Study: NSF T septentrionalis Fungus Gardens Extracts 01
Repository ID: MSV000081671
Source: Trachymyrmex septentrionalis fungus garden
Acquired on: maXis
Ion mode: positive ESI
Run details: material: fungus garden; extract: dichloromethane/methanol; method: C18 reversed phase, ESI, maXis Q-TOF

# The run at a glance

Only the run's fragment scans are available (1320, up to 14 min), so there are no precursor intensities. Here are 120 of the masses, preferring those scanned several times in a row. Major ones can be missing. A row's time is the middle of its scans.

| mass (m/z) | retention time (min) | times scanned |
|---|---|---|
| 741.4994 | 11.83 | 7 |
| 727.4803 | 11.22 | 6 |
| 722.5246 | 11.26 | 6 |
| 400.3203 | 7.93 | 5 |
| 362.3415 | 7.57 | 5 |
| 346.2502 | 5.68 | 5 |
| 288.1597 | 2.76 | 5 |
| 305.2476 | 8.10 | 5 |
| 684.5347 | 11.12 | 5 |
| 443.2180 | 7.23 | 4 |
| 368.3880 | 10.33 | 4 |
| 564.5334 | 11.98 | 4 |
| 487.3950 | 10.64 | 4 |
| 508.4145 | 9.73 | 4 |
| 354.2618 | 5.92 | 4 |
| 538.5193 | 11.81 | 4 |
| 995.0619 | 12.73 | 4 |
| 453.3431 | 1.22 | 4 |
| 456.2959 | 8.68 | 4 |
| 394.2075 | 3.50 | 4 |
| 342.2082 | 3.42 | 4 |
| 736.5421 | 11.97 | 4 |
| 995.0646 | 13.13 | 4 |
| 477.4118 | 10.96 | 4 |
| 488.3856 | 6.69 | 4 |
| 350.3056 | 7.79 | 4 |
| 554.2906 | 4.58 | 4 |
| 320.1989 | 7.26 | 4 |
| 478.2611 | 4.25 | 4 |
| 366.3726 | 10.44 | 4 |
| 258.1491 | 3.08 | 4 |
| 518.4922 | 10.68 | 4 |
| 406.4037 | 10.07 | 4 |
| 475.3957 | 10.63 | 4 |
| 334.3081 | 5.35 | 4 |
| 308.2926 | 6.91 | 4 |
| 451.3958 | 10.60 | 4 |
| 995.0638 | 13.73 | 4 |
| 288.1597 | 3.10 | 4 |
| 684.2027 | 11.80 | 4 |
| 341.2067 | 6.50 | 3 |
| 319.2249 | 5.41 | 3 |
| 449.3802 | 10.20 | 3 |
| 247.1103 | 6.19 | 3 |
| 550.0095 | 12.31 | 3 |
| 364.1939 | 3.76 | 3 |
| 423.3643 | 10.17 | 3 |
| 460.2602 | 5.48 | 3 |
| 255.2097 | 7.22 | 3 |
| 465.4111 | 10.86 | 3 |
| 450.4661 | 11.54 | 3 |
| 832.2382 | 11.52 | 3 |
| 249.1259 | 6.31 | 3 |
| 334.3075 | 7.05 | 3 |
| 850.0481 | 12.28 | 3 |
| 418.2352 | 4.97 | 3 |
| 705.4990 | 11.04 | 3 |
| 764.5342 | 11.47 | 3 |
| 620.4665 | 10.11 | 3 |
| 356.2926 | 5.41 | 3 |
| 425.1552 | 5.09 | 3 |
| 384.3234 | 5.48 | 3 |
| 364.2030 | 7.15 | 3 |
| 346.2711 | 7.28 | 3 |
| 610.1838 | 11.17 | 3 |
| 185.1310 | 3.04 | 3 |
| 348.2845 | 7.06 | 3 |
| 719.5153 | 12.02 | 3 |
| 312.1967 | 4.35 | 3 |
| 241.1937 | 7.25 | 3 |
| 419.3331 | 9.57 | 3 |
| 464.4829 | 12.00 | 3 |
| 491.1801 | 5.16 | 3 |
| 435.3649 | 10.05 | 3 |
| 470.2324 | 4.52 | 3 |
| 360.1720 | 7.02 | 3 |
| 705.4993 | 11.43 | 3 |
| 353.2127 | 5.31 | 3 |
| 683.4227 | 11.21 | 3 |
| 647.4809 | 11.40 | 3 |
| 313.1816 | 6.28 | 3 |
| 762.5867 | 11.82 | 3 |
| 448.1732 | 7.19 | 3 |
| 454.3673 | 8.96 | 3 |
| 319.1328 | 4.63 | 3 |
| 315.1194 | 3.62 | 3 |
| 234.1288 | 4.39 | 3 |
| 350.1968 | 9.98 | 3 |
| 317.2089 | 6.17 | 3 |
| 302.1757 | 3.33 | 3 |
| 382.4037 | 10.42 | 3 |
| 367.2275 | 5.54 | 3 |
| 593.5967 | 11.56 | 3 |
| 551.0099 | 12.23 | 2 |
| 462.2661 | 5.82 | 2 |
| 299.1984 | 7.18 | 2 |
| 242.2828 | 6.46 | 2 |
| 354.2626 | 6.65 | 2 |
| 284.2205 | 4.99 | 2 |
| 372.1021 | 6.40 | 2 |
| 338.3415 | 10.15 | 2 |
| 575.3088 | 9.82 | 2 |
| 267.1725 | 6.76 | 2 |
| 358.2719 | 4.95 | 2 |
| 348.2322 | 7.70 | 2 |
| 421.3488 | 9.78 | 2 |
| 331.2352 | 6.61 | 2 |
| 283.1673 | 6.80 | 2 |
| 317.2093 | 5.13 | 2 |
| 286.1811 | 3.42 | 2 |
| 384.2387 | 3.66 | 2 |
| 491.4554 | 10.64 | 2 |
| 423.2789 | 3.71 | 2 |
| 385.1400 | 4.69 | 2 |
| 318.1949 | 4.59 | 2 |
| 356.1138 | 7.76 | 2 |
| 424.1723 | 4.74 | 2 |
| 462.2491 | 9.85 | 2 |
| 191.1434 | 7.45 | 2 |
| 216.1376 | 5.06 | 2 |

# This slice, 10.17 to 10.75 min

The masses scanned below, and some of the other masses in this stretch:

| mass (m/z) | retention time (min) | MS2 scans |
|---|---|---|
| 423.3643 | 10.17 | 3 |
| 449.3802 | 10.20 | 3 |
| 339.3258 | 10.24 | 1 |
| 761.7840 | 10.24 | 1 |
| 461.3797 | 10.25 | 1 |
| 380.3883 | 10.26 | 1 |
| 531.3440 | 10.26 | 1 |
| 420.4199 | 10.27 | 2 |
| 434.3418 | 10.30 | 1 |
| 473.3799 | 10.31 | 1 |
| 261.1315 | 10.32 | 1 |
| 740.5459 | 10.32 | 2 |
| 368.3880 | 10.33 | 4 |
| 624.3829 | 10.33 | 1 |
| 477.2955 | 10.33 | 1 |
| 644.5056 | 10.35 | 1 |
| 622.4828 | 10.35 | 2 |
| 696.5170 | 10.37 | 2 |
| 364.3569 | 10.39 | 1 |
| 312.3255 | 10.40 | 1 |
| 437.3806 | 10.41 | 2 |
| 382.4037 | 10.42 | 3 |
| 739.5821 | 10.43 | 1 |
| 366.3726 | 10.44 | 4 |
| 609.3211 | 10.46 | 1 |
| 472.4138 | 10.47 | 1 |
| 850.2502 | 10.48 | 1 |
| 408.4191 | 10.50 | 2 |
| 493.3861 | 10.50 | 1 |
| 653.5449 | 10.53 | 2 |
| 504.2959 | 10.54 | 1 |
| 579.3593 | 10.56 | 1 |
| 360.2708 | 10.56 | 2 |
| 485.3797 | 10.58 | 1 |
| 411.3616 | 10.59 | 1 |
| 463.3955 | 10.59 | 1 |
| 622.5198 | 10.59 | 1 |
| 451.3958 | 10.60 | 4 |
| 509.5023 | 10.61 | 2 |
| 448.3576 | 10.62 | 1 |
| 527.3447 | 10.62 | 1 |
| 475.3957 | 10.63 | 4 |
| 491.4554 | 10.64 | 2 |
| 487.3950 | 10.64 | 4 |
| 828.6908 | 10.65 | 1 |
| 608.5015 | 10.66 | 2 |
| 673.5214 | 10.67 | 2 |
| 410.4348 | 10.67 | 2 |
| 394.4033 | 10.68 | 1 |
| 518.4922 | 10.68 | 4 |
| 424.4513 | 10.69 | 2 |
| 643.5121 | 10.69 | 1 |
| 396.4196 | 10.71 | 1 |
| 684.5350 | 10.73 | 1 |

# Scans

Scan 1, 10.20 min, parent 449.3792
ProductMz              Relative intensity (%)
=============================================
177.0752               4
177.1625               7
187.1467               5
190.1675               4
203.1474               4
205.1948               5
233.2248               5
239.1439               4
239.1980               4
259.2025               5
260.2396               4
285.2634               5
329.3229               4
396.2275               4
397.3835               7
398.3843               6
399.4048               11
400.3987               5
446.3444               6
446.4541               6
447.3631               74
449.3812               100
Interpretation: Formula candidates: C32H49O+, score 0.13. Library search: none.

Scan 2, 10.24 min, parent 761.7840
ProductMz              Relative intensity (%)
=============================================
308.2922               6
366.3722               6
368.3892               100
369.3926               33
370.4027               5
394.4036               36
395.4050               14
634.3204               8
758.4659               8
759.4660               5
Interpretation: Ion formula probably C50H101N2O2+. Confidence 0.79. Likely class: Fatty Acyls.
Peak formulas, by exact mass:
  394.4036 C26H52NO+
  370.4027 C24H52NO+
  368.3892 C24H50NO+
  366.3722 C24H48NO+

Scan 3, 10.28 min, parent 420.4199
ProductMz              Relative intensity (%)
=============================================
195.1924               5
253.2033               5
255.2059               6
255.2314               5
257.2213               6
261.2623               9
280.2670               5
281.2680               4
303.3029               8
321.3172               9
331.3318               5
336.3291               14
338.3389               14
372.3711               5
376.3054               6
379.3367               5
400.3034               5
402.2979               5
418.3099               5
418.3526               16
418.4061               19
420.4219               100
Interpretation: Ion formula probably C28H54NO+.

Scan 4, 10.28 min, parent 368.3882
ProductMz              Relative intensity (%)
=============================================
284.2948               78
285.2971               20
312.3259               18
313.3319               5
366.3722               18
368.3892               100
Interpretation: Ion C24H50NO+, likely [M+H]+ of C24H49NO; structure open. Confidence 0.97.
Chance of each structure for C24H49NO [M+H]+:
  20% N-hexyloctadecanamide, CCCCCCCCCCCCCCCCCC(=O)NCCCCCC
  80% none of these
Peak formulas, by exact mass:
  368.3892 C24H50NO+ (precursor)
  312.3259 C20H42NO+ loss of C4H8
  284.2948 C18H38NO+ loss of C6H12

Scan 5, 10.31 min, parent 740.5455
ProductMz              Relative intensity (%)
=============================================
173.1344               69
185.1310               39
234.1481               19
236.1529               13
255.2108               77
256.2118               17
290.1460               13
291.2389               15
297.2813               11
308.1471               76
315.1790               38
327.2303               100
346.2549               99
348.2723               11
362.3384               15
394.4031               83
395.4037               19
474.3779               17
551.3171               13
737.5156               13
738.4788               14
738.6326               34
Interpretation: Ion formula probably C38H79NO10P+. A better scan would help confirm this.

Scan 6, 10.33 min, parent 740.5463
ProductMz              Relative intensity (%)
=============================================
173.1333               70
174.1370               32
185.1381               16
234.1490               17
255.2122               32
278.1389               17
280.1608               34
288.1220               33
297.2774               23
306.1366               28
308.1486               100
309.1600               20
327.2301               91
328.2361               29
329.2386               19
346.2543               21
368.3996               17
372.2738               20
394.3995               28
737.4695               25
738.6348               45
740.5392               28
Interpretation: Ion formula probably C38H79NO10P+. A better scan would help confirm this. Confidence 0.71.
Peak formulas, by exact mass:
  740.5392 C38H79NO10P+ (precursor)
  372.2738 C20H38NO5+
  309.1600 C17H26O3P+
  308.1486 C16H22NO5+
  306.1366 C17H23O3P+•
  297.2774 C19H37O2+
  288.1220 C16H18NO4+
  278.1389 C15H20NO4+
  234.1490 C14H20NO2+
  173.1333 C13H17+

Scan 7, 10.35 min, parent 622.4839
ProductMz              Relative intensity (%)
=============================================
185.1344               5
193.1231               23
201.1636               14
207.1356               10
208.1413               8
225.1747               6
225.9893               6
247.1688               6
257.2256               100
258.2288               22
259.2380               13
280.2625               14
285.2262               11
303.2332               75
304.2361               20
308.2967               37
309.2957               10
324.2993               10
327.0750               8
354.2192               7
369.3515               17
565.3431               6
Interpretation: Ion formula probably C40H64NO4+. A better scan would help confirm this.

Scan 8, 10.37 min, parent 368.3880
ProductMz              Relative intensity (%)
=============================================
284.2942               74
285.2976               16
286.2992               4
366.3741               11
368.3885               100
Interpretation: Ion formula probably C24H50NO+. A better scan would help confirm this. Confidence 0.89.
Peak formulas, by exact mass:
  368.3885 C24H50NO+ (precursor)
  284.2942 C18H38NO+ loss of C6H12

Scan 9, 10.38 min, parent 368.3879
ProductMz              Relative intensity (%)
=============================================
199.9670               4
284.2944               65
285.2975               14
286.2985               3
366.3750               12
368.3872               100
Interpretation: Ion formula probably C24H50NO+. A better scan would help confirm this. Confidence 0.89.
Peak formulas, by exact mass:
  368.3872 C24H50NO+ (precursor)
  284.2944 C18H38NO+ loss of C6H12

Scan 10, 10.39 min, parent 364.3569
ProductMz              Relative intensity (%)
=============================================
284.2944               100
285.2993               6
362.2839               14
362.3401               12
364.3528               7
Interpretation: Ion formula probably C24H46NO+. Possibly formed in the source. Confidence 0.89.
Peak formulas, by exact mass:
  364.3528 C24H46NO+ (precursor)
  284.2944 C18H38NO+ loss of C6H8

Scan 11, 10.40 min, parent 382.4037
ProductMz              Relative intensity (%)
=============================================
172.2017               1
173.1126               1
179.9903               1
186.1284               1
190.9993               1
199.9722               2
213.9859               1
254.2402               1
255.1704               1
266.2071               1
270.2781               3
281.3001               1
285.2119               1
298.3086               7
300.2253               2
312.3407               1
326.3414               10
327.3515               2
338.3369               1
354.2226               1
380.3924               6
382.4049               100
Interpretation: Composition C25H52NO+; not identified further.

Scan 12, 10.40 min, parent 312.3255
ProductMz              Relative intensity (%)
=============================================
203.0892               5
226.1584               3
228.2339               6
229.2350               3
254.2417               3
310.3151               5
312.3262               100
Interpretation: Ion formula probably C20H42NO+. A better scan would help confirm this.

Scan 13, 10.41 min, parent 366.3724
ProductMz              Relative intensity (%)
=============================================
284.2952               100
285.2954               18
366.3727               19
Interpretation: Ion C24H48NO+, likely [M+H]+ of C24H47NO; structure open. A better scan would help confirm this. Confidence 0.84.
Chance of each structure for C24H47NO [M+H]+:
  23% N-cyclohexyloctadecanamide, CCCCCCCCCCCCCCCCCC(=O)NC1CCCCC1
  77% none of these
Peak formulas, by exact mass:
  366.3727 C24H48NO+ (precursor)
  284.2952 C18H38NO+ loss of C6H10

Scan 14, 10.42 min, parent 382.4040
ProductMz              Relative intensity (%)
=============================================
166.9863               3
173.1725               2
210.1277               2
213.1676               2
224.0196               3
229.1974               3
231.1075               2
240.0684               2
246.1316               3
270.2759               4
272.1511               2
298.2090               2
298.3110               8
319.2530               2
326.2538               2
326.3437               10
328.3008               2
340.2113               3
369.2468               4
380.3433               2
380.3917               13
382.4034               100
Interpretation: Composition C25H52NO+; not identified further. A better scan would help confirm this.

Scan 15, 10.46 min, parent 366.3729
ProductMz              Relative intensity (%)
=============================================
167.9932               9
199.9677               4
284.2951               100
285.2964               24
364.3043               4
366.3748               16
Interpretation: [M+H]+ of C24H47NO; probably N-cyclohexyloctadecanamide, CCCCCCCCCCCCCCCCCC(=O)NC1CCCCC1 or a near isomer. A better scan would help confirm this. Confidence 0.73.
Peak formulas, by exact mass:
  366.3748 C24H48NO+ (precursor)
  284.2951 C18H38NO+ loss of C6H10

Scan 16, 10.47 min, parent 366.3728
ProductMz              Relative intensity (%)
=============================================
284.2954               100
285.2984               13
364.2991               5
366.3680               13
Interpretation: [M+H]+ of C24H47NO; probably N-cyclohexyloctadecanamide, CCCCCCCCCCCCCCCCCC(=O)NC1CCCCC1 or a near isomer. A better scan would help confirm this. Confidence 0.73.
Peak formulas, by exact mass:
  284.2954 C18H38NO+ loss of C6H10

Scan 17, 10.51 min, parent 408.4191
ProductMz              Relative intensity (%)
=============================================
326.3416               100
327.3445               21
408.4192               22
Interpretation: Ion C27H54NO+, likely [M+H]+ of C27H53NO; structure open. Confidence 0.96. Likely class: Fatty Acyls.
Peak formulas, by exact mass:
  408.4192 C27H54NO+ (precursor)
  326.3416 C21H44NO+ loss of C6H10

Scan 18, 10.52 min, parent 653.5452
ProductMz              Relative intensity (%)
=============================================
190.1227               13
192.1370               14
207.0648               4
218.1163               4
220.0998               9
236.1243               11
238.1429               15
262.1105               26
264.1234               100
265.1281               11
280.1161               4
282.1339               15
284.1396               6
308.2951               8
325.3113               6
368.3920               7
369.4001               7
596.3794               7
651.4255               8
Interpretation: Ion formula probably C38H73N2O6+. Another ion of the same compound would help confirm this. Confidence 0.67.
Peak formulas, by exact mass:
  325.3113 C21H41O2+
  308.2951 C20H38NO+
  282.1339 C14H20NO5+
  264.1234 C14H18NO4+
  238.1429 C13H20NO3+
  207.0648 C11H11O4+
  190.1227 C12H16NO+

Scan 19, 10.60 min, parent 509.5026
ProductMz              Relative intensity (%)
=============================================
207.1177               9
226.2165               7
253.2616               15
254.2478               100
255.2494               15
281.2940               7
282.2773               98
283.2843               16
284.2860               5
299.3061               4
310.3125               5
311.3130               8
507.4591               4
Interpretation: Ion formula probably C32H65N2O2+. A better scan would help confirm this.

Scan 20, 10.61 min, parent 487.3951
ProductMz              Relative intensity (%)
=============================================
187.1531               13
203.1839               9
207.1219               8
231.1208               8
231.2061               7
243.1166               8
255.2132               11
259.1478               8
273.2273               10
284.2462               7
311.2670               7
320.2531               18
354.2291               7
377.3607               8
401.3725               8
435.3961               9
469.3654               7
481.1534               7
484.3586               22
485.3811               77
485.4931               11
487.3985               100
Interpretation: Formula candidates: C32H55OS+, score 0.12. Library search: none.

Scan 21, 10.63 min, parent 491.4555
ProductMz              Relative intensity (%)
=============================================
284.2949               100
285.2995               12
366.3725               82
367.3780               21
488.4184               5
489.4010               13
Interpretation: Formula candidates: C31H59N2O2+, score 0.27. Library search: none.

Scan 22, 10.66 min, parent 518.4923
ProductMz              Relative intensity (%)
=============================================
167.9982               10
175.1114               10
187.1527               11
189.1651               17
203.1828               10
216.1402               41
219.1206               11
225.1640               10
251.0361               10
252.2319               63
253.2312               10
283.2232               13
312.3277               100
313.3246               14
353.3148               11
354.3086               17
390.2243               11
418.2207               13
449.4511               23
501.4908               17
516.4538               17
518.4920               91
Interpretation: Ion formula probably C34H64NO2+. A better scan would help confirm this.

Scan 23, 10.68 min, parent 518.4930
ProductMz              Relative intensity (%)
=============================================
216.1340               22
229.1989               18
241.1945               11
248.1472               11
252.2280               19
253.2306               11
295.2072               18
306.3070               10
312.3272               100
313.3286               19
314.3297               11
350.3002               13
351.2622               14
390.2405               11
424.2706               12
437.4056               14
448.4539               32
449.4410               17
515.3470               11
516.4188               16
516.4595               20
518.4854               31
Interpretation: Ion formula probably C34H64NO2+. Much of the strong signal is not assigned to this ion.

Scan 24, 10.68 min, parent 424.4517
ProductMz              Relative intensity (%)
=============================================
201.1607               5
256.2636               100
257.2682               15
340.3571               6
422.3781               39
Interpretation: Ion C28H58NO+, likely [M+H]+ of C28H57NO; structure open. Confidence 0.87.
Chance of each structure for C28H57NO [M+H]+:
  20% N-dodecylhexadecanamide, CCCCCCCCCCCCCCCC(=O)NCCCCCCCCCCCC
  80% none of these
Peak formulas, by exact mass:
  340.3571 C22H46NO+ loss of C6H12
  256.2636 C16H34NO+

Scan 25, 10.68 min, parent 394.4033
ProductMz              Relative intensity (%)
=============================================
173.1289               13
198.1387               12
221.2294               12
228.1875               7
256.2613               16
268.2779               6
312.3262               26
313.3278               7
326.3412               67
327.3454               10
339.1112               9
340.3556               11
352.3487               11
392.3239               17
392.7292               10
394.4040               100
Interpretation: Ion formula probably C26H52NO+.

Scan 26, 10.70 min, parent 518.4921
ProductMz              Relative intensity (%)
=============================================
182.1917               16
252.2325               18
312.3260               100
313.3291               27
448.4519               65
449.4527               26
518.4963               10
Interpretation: Ion formula probably C34H64NO2+. A better scan would help confirm this. Confidence 0.80.
Peak formulas, by exact mass:
  518.4963 C34H64NO2+ (precursor)
  448.4519 C30H58NO+ loss of C4H6O
  312.3260 C20H42NO+
  252.2325 C16H30NO+

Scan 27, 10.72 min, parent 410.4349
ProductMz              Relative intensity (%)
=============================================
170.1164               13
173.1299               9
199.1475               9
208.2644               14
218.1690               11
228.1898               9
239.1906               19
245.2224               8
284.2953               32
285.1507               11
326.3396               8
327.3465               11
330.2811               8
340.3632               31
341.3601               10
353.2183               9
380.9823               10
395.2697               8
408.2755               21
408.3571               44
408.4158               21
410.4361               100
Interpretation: Composition C27H56NO+; not identified further. A better scan would help confirm this. Much of the strong signal is not assigned to this ion.

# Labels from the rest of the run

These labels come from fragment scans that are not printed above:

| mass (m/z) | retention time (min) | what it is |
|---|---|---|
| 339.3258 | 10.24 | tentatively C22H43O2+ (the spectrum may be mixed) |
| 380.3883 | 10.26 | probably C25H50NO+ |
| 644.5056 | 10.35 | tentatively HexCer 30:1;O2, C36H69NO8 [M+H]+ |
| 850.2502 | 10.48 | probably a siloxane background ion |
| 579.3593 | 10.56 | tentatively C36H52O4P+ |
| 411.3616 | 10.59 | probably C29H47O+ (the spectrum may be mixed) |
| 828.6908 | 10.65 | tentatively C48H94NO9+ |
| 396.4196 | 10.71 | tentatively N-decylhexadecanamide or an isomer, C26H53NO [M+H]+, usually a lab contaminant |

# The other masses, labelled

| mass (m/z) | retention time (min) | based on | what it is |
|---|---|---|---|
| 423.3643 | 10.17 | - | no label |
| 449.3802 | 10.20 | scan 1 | no label |
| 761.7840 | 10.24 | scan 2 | tentatively C50H101N2O2+ |
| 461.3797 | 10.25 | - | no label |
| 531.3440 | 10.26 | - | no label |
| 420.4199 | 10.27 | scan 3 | tentatively C28H54NO+ |
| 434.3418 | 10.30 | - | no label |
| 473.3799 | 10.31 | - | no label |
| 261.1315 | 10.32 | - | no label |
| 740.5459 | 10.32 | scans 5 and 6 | tentatively C38H79NO10P+ |
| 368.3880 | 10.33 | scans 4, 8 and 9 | probably C24H49NO [M+H]+ |
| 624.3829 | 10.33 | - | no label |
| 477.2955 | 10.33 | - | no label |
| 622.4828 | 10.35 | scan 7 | tentatively C40H64NO4+ |
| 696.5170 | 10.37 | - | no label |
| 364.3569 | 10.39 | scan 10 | tentatively C24H46NO+ |
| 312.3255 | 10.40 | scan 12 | tentatively C20H42NO+ |
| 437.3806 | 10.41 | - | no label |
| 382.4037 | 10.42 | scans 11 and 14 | probably C25H52NO+ |
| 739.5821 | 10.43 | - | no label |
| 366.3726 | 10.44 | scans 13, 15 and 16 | likely N-cyclohexyloctadecanamide or an isomer, C24H47NO [M+H]+, usually a lab contaminant |
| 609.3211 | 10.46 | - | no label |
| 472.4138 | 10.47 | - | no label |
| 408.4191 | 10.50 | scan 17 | probably C27H53NO [M+H]+ |
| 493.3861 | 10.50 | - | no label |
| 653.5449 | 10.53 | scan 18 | tentatively C38H73N2O6+ |
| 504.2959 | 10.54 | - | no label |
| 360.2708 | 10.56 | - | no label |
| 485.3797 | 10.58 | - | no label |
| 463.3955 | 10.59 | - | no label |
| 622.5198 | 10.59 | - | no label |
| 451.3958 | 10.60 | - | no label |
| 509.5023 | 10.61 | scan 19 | tentatively C32H65N2O2+ |
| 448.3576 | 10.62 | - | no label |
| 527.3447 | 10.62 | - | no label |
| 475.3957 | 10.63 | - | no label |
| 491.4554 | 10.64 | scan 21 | no label |
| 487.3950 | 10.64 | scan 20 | no label |
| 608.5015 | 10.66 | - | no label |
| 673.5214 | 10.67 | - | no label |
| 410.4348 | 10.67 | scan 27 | probably C27H56NO+ (the spectrum may be mixed) |
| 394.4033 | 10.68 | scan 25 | tentatively C26H52NO+ |
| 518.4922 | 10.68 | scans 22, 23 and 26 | tentatively C34H64NO2+ |
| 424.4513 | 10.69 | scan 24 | probably C28H57NO [M+H]+ |
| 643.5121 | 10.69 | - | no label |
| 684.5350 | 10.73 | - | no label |